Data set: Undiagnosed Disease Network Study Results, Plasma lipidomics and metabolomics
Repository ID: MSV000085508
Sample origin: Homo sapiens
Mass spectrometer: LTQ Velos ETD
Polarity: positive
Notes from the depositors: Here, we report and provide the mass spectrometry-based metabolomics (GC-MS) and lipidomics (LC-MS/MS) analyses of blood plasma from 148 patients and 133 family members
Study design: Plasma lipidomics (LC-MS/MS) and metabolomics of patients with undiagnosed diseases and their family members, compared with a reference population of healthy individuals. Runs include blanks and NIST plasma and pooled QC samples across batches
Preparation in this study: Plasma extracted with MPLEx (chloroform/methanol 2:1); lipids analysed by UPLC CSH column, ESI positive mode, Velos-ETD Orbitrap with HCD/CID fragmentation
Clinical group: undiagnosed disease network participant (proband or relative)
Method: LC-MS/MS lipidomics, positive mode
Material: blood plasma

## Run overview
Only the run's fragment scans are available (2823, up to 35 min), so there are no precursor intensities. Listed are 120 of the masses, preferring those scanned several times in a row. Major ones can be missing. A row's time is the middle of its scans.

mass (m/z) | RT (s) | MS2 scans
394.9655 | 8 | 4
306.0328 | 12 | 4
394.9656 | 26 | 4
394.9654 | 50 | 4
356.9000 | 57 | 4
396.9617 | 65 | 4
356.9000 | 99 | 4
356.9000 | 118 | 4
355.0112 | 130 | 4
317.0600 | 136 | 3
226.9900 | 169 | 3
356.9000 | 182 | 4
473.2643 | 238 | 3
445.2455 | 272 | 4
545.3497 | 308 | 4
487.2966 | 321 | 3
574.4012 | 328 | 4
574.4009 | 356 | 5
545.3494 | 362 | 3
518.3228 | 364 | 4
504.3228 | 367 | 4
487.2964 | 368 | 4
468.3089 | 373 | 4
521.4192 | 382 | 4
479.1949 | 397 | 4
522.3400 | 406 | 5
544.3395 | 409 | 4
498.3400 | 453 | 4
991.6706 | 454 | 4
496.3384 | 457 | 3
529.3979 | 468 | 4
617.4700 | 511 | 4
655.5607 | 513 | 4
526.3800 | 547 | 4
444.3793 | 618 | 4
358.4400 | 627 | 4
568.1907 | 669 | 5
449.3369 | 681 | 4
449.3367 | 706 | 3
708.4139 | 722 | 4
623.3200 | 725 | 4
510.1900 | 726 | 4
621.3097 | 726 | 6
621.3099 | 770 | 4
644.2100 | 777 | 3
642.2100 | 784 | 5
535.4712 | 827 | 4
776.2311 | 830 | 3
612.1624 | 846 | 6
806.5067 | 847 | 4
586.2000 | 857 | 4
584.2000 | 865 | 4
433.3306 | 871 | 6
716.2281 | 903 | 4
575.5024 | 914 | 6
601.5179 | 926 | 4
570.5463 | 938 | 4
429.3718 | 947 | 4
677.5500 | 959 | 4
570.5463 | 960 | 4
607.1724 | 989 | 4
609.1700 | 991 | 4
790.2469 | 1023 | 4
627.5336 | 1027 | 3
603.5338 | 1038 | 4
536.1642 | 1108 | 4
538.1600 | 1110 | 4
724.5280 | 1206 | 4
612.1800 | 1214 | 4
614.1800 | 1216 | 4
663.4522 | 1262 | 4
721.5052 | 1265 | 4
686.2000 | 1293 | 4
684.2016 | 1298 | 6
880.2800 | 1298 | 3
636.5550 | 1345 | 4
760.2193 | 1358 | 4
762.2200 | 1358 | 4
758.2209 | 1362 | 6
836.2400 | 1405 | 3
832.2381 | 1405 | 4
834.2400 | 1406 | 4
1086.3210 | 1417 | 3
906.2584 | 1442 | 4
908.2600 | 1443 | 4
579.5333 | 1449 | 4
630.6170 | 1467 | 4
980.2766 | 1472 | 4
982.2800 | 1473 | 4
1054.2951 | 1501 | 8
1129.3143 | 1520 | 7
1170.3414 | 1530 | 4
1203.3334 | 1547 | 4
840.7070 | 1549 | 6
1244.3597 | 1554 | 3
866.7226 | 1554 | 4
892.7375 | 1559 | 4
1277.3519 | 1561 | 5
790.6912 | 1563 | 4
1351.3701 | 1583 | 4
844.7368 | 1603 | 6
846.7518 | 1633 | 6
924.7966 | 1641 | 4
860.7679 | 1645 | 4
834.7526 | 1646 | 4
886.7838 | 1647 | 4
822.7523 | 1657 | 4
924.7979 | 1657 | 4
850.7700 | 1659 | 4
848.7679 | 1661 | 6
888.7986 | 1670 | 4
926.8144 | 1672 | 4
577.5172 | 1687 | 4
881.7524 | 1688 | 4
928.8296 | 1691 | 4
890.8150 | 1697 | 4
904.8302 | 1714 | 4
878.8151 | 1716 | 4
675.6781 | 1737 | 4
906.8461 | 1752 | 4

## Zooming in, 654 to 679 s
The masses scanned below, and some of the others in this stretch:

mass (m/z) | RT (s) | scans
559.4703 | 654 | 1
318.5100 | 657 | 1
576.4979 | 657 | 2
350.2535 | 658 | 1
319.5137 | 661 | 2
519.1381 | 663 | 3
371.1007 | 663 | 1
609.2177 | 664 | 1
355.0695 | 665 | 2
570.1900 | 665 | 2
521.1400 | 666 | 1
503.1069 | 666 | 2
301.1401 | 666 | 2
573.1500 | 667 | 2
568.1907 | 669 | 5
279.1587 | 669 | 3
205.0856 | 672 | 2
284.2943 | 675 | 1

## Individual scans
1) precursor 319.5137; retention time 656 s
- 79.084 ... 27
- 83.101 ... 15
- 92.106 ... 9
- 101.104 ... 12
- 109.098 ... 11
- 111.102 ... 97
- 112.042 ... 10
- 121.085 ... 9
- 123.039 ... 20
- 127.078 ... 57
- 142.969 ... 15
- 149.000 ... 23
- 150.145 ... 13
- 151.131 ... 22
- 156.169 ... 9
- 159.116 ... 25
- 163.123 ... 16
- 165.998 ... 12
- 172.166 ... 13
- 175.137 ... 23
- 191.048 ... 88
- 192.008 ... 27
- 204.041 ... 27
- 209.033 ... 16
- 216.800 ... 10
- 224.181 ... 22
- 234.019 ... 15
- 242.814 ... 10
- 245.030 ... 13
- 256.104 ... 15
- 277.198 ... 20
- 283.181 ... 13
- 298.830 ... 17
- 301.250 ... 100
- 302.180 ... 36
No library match. No confident formula.

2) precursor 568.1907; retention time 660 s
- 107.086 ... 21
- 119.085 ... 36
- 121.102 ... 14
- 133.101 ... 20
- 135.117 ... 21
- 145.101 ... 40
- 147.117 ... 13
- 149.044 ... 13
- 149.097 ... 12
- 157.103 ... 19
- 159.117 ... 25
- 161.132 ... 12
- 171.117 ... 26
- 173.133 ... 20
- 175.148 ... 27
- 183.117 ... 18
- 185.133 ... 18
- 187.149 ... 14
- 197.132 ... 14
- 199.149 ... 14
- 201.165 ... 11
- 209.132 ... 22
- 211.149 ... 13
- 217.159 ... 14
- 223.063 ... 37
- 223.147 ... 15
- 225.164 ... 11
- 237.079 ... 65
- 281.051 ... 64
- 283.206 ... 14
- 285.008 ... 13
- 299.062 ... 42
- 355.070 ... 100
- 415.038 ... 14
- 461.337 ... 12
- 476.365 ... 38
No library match. No confident formula. Fragments with one fitting formula: 171.117 C13H15+, 159.117 C12H15+, 145.101 C11H13+, 119.085 C9H11+, 107.086 C8H11+.

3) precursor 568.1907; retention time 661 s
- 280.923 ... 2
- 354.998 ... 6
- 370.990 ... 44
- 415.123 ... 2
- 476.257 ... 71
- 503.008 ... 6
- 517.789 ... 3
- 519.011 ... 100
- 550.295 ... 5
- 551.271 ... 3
Reads as siloxane background ion. A better scan would help confirm this.

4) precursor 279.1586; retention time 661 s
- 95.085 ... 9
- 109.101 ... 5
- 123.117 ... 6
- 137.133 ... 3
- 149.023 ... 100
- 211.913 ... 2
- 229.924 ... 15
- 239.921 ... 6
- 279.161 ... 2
[M+H]+ of C16H22O4; a weak lead is Dibutyl phthalate, CCCCOC(=O)c1ccccc1C(=O)OCCCC or something close to it. Likely class: Benzene and substituted derivatives.

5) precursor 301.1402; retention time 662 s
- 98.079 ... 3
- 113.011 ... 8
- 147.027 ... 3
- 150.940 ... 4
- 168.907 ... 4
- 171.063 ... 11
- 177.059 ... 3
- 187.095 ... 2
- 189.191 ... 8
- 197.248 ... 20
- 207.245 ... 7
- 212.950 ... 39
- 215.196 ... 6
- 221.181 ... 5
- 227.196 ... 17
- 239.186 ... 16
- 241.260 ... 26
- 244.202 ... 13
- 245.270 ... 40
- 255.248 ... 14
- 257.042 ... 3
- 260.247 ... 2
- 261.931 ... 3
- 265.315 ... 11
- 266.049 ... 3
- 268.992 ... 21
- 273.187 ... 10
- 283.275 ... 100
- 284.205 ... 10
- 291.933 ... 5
Ion formula probably C16H22NaO4+. A better scan would help confirm this. Much of the strong signal is not assigned to this ion.

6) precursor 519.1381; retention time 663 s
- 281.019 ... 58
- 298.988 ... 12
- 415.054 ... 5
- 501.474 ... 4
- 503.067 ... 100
Reads as siloxane background ion. A better scan would help confirm this.

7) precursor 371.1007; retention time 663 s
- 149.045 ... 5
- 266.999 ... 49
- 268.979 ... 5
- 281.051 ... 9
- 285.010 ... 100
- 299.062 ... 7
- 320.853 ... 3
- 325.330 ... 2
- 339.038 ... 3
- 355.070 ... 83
Reads as siloxane background ion. A better scan would help confirm this.

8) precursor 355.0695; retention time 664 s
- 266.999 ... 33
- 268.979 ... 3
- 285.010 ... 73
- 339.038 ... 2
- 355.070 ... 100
Reads as siloxane background ion.

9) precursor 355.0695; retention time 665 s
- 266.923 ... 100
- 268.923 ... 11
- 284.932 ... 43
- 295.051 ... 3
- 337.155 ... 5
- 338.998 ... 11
Reads as inorganic or metal-containing ion.

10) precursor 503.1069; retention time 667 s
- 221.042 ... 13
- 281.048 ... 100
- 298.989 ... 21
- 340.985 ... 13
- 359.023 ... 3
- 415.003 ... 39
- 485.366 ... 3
Ion formula probably C19H22Cl2N8NaO3+. A better scan would help confirm this.

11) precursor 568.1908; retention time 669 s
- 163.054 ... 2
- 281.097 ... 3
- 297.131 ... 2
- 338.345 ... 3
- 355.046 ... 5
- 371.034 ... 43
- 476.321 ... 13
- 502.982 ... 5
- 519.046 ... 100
Reads as siloxane background ion. A better scan would help confirm this.

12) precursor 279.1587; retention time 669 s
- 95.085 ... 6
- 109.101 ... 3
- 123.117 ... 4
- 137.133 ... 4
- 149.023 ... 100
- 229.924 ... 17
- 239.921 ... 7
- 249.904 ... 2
[M+H]+ of C16H22O4; a weak lead is Dibutyl phthalate, CCCCOC(=O)c1ccccc1C(=O)OCCCC or something close to it. Likely class: Benzene and substituted derivatives.

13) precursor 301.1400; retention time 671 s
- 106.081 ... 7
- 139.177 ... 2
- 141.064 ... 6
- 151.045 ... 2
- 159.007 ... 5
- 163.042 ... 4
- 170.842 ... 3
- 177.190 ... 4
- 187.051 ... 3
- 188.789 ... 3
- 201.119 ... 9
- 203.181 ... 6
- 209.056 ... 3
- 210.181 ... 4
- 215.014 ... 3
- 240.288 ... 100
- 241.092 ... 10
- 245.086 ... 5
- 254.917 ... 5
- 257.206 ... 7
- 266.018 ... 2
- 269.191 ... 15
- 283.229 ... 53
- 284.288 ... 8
The ion is C16H22NaO4+. Another ion of the same compound would help confirm this. Much of the strong signal is not assigned to this ion.

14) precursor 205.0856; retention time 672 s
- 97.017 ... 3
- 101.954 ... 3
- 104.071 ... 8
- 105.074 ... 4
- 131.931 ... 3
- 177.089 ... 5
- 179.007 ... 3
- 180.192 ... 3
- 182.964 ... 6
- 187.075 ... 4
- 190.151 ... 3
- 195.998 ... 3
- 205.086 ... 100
Ion formula probably C12H13O3+. A better scan would help confirm this.

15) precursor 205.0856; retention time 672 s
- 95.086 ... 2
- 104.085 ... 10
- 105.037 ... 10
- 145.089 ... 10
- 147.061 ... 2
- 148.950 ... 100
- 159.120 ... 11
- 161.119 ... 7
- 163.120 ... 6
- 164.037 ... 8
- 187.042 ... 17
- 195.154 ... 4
Ion formula probably C12H13O3+. A better scan would help confirm this. Much of the strong signal is not assigned to this ion.

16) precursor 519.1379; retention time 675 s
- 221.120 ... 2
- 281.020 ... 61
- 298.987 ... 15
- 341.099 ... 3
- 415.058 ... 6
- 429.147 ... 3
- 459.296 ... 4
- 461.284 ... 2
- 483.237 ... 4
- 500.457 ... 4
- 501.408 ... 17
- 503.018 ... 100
Reads as siloxane background ion. A better scan would help confirm this.

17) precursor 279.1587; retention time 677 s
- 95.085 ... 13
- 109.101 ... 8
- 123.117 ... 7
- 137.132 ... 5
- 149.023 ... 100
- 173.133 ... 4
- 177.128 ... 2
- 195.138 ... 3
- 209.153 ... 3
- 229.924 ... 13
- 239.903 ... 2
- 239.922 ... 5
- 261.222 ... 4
C16H23O4+; most likely C16H22O4 as [M+H]+. No structure assigned.

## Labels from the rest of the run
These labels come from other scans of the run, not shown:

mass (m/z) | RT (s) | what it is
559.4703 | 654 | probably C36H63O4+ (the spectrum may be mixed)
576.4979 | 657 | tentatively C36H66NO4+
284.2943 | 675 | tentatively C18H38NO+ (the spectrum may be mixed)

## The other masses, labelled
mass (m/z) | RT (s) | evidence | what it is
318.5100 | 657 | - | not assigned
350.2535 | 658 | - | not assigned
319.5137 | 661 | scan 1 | not assigned
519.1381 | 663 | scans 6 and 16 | probably a siloxane background ion
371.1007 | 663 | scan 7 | probably a siloxane background ion
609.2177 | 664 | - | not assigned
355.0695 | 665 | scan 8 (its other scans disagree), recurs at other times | probably a siloxane background ion (perhaps background, or a peak's tail)
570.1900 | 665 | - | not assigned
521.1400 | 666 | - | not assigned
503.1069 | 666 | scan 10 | tentatively C19H22Cl2N8NaO3+
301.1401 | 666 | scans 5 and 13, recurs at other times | tentatively C16H22NaO4+ (the spectrum may be mixed) (perhaps background, or a peak's tail)
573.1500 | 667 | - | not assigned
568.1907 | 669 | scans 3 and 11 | probably a siloxane background ion
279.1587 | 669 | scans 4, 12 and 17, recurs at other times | tentatively Dibutyl phthalate or an isomer, C16H22O4 [M+H]+, usually a lab contaminant (perhaps background, or a peak's tail)
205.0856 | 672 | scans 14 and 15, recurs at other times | tentatively C12H13O3+ (perhaps background, or a peak's tail)